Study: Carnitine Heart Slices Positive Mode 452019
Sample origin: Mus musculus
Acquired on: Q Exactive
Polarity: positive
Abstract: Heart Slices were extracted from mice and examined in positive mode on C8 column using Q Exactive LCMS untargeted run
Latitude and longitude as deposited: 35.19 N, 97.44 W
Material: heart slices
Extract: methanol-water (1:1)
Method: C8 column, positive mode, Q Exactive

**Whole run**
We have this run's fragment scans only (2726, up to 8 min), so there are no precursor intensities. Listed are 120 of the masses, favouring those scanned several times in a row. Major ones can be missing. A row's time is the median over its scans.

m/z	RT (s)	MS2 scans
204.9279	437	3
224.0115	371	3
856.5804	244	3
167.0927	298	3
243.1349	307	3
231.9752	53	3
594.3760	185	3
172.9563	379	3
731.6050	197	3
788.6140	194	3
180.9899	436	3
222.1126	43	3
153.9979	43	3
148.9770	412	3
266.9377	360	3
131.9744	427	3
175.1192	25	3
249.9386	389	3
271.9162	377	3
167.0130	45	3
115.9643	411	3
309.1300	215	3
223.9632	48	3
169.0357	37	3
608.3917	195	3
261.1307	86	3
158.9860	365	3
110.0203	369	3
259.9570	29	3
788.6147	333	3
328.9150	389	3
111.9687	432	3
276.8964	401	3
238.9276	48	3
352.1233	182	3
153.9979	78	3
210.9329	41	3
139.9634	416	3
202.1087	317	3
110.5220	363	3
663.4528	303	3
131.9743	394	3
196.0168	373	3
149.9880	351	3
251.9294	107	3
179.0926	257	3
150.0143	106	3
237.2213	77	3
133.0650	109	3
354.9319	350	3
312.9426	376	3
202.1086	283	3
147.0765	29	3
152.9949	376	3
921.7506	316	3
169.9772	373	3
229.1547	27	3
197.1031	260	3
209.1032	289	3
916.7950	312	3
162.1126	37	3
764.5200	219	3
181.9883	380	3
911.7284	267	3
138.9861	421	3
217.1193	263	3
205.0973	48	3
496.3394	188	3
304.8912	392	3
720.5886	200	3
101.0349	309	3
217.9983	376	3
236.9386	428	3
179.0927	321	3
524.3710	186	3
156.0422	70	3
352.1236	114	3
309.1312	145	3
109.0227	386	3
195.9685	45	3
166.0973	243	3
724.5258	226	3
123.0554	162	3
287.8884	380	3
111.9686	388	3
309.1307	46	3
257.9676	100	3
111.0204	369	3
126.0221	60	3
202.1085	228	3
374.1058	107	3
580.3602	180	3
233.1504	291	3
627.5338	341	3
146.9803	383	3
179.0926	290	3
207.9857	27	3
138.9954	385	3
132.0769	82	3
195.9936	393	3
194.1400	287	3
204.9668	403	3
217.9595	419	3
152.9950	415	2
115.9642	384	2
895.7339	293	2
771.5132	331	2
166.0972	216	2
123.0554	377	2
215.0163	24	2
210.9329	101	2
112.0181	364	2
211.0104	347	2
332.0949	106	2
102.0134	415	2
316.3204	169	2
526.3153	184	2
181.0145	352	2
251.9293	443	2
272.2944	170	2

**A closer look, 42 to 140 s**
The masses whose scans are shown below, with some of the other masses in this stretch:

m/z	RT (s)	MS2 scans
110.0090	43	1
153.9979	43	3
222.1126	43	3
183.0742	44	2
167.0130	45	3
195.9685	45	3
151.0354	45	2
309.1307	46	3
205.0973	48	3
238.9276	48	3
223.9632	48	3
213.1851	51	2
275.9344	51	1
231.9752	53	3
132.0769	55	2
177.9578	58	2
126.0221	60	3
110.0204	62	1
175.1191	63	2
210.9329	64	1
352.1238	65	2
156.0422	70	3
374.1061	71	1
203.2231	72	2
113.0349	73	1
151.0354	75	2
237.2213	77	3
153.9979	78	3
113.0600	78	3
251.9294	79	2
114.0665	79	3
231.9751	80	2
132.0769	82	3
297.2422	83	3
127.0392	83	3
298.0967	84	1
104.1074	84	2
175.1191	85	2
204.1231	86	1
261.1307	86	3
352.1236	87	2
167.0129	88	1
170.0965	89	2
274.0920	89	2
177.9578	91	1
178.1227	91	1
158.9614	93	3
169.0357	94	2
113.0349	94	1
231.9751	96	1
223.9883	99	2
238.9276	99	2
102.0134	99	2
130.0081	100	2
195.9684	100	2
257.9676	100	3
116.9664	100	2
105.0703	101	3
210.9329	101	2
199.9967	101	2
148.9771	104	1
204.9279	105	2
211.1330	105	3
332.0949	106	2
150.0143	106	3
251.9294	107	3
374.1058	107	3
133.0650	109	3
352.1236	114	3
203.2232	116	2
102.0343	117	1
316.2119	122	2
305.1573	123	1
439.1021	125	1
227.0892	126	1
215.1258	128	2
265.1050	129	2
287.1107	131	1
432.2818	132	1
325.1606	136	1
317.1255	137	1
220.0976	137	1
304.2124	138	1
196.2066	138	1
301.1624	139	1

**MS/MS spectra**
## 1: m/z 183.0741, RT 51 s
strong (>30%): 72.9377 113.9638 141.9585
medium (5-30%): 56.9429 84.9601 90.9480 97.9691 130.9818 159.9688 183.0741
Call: Reads as inorganic or metal-containing ion.

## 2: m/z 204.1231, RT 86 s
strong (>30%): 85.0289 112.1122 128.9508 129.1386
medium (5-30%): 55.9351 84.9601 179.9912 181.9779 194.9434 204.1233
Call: Composition C9H18NO4+; not identified further. This scan alone may not settle the call. Some main peaks are unassigned, so the spectrum may be mixed.

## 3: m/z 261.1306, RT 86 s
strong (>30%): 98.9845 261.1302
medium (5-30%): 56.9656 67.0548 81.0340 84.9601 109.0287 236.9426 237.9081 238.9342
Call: Best ion formula, uncertain: C10H22NaO6+. Another ion of the same compound would help confirm this.

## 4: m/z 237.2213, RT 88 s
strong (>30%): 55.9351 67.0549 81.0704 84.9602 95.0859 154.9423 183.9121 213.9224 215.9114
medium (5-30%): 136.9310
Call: Best ion formula, uncertain: C16H29O+. Some main peaks are unassigned, so the spectrum may be mixed.

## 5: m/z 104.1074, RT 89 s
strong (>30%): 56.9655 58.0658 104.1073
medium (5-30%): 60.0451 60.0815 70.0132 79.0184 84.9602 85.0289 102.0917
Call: Neutral losses: C2H6O to 58.0658. Best ion formula, uncertain: C5H14NO+.

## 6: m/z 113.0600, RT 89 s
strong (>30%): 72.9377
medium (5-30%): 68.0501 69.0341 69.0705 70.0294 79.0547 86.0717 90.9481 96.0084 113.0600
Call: Neutral losses: CO2 to 69.0705. Best ion formula, uncertain: C6H9O2+. May be an in-source fragment. Some main peaks are unassigned, so the spectrum may be mixed.

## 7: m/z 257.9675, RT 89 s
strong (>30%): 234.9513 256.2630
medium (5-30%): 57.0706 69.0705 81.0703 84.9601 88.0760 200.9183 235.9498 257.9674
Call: Fragments with one fitting formula: 57.0706 C4H9+. Formula: undetermined. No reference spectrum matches.

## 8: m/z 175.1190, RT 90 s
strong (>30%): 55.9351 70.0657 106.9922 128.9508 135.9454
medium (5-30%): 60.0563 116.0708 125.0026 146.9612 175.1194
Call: Best ion formula, uncertain: C6H15N4O2+. Some main peaks are unassigned, so the spectrum may be mixed.

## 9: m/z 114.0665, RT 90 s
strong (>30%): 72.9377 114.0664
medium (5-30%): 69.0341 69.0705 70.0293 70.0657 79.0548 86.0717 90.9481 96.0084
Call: Neutral losses: CO to 86.0717. Best ion formula, uncertain: C4H8N3O+. This scan alone may not settle the call.

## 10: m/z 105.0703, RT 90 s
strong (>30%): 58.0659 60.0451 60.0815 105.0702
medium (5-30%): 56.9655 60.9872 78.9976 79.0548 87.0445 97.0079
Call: Best ion formula, uncertain: C8H9+. May be an in-source fragment.

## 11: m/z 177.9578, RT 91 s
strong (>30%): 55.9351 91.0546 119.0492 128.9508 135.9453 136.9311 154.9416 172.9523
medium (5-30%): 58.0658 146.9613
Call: Formula: undetermined. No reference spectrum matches.

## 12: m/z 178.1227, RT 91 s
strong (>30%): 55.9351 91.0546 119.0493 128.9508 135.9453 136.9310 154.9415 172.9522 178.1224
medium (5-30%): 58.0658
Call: Neutral losses: C3H9N to 119.0493. Best ion formula, uncertain: C11H16NO+. This scan alone may not settle the call. Some main peaks are unassigned, so the spectrum may be mixed.

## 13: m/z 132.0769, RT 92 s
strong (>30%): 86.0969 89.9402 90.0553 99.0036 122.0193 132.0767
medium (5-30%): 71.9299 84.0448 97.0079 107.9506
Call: [M+H]+ of C4H9N3O2, probably Creatine, CN(CC(=O)O)C(=N)N. Some main peaks are unassigned, so the spectrum may be mixed.

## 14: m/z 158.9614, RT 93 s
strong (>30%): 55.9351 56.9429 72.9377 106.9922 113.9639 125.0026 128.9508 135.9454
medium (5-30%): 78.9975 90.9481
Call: Reads as salt cluster ion.

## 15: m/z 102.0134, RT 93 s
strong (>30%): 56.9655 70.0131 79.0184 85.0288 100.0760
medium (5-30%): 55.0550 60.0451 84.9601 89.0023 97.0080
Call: Formula: undetermined. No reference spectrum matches.

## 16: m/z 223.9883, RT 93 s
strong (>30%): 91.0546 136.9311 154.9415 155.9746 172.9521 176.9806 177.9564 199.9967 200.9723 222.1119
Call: Reads as inorganic or metal-containing ion. This scan alone may not settle the call.

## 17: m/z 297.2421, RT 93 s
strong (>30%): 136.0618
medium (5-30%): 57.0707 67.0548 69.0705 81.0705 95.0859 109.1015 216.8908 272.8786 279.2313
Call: Composition C18H33O3+; not identified further.

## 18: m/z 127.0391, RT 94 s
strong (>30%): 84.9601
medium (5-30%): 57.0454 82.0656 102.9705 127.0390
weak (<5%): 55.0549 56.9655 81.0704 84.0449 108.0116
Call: Best ion formula, uncertain: C6H7O3+. The call may need more than this one scan. Some main peaks are unassigned, so the spectrum may be mixed.

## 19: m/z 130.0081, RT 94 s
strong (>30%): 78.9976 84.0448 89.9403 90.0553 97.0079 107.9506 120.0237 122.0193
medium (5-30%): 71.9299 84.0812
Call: Formula: undetermined. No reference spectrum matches.

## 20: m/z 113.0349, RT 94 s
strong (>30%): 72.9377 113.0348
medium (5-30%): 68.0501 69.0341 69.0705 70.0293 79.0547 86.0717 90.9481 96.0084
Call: Neutral losses: HNCO to 70.0293. Composition C4H5N2O2+; not identified further. This scan alone may not settle the call. Some main peaks are unassigned, so the spectrum may be mixed.

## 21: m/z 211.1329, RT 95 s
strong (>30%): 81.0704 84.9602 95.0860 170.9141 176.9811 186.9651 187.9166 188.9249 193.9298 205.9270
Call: Best ion formula, uncertain: C12H19O3+. Some main peaks are unassigned, so the spectrum may be mixed.

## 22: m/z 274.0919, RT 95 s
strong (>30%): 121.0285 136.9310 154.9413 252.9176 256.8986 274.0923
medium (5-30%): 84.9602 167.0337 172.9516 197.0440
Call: Composition C11H16NO7+; not identified further. Some main peaks are unassigned, so the spectrum may be mixed.

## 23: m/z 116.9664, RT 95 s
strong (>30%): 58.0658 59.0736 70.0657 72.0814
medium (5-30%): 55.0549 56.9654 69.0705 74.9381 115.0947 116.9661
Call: Formula: undetermined. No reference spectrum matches.

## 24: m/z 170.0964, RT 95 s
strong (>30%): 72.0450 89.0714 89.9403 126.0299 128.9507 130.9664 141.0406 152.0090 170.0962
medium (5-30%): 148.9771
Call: Best ion formula, uncertain: C12H12N+. This scan alone may not settle the call.

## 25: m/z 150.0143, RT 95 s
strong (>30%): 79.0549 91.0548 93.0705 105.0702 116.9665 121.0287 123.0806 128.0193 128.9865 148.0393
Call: Formula: undetermined. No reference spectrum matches.

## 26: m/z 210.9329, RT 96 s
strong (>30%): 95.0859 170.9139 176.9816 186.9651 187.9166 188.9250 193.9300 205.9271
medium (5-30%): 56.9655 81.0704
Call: Formula: undetermined. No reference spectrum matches.

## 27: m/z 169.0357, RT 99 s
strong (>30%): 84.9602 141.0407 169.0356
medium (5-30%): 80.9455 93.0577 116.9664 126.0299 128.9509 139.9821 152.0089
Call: Neutral losses: NH3 to 152.0089, CO to 141.0407, HNCO to 126.0299. Composition C5H5N4O3+; not identified further.

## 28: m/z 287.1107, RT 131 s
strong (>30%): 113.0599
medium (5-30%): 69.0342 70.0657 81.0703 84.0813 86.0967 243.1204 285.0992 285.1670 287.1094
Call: Fragments with one fitting formula: 113.0599 C6H9O2+, 86.0967 C5H12N+, 84.0813 C5H10N+, 70.0657 C4H8N+, 69.0342 C4H5O+. Possible markers: 70.0657 (proline immonium). Formula: undetermined. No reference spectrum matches.

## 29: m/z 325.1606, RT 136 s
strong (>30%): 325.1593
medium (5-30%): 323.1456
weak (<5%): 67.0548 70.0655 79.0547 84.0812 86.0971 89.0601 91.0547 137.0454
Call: Fragments with one fitting formula: 91.0547 C7H7+, 89.0601 C4H9O2+, 86.0971 C5H12N+, 84.0812 C5H10N+, 70.0655 C4H8N+. Possible markers: 91.0547 (benzyl or tropylium), 89.0601 (polyethylene glycol unit), 84.0812 (lysine or pipecolate immonium). Formula: undetermined. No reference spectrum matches.

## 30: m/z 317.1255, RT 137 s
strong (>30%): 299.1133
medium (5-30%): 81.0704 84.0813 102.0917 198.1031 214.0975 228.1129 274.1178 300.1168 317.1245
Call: Fragments with one fitting formula: 102.0917 C5H12NO+, 84.0813 C5H10N+, 81.0704 C6H9+. Tentative formulas, best first: C15H17N4O4+, score 0.36. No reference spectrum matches.

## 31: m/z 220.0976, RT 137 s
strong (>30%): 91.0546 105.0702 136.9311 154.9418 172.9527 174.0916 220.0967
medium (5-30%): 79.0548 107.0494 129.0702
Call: Neutral losses: C5H7NO3 to 91.0546. Best ion formula, uncertain: C12H14NO3+.

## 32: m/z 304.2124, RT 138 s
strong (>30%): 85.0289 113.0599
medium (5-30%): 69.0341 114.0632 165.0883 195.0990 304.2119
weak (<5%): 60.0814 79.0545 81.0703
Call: Best ion formula, uncertain: C15H30NO5+.

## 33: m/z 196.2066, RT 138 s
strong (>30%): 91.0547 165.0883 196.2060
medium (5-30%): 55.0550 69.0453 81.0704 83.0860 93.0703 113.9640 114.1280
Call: Likely formula C13H25N ([M+H]+, ion C13H26N+).

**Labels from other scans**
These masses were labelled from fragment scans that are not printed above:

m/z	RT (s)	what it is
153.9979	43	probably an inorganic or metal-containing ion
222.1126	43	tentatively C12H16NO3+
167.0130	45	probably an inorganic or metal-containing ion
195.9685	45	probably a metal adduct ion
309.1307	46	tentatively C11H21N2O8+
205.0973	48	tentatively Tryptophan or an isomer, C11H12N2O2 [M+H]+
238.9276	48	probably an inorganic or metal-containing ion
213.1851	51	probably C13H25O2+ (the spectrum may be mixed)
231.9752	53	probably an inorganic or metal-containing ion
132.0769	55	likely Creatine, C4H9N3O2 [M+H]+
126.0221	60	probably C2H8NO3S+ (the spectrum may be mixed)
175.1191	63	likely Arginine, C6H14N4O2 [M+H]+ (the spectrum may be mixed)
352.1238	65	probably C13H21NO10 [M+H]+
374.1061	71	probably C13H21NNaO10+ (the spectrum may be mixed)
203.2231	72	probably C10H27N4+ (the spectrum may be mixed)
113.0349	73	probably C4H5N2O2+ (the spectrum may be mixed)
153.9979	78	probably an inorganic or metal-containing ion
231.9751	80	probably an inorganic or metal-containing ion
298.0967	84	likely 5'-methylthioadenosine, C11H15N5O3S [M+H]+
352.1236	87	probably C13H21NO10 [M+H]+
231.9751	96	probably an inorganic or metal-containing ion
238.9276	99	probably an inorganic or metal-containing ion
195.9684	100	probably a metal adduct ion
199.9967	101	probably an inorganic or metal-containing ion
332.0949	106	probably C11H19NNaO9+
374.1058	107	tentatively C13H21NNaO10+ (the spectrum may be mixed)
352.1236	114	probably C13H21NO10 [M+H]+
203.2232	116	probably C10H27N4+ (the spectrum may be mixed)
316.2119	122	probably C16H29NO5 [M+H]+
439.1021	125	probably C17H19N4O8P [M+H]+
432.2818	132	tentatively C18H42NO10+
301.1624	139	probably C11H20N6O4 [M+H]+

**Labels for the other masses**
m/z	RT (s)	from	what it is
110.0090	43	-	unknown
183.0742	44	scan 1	probably an inorganic or metal-containing ion
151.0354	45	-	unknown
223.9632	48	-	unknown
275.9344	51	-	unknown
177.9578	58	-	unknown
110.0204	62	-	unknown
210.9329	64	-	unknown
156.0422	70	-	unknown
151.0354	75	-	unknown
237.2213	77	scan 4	tentatively C16H29O+ (the spectrum may be mixed)
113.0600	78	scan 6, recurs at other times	tentatively C6H9O2+ (the spectrum may be mixed) (perhaps background, or a peak's tail)
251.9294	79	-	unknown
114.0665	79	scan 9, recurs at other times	tentatively C4H8N3O+ (perhaps background, or a peak's tail)
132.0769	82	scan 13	likely Creatine, C4H9N3O2 [M+H]+ (the spectrum may be mixed)
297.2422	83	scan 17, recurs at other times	C18H33O3+ (perhaps background, or a peak's tail)
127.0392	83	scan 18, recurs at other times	tentatively C6H7O3+ (the spectrum may be mixed) (perhaps background, or a peak's tail)
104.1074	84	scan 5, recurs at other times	tentatively C5H14NO+ (perhaps background, or a peak's tail)
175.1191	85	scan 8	tentatively C6H15N4O2+ (the spectrum may be mixed)
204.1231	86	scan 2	probably C9H18NO4+ (the spectrum may be mixed)
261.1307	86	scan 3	tentatively C10H22NaO6+
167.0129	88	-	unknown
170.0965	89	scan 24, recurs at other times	tentatively C12H12N+ (perhaps background, or a peak's tail)
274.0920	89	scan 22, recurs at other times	probably C11H16NO7+ (the spectrum may be mixed) (perhaps background, or a peak's tail)
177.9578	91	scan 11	unknown
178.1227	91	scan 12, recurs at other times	tentatively C11H16NO+ (the spectrum may be mixed) (perhaps background, or a peak's tail)
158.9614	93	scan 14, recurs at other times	probably a salt cluster ion (perhaps background, or a peak's tail)
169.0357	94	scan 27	probably C5H5N4O3+
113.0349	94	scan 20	probably C4H5N2O2+ (the spectrum may be mixed)
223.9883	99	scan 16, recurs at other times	probably an inorganic or metal-containing ion (perhaps background, or a peak's tail)
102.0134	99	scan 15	unknown
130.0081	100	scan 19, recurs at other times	unknown (perhaps background, or a peak's tail)
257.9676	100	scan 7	unknown
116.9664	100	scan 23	unknown
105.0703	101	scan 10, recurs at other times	tentatively C8H9+ (perhaps background, or a peak's tail)
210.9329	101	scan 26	unknown
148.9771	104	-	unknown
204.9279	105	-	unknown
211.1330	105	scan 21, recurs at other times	tentatively C12H19O3+ (the spectrum may be mixed) (perhaps background, or a peak's tail)
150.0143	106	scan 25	unknown
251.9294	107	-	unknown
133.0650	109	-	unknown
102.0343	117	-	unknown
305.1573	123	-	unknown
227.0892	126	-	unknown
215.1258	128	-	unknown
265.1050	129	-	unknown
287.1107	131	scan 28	unknown
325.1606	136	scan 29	unknown
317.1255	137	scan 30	unknown
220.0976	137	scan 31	tentatively C12H14NO3+
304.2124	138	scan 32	tentatively C15H30NO5+
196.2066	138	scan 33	probably C13H25N [M+H]+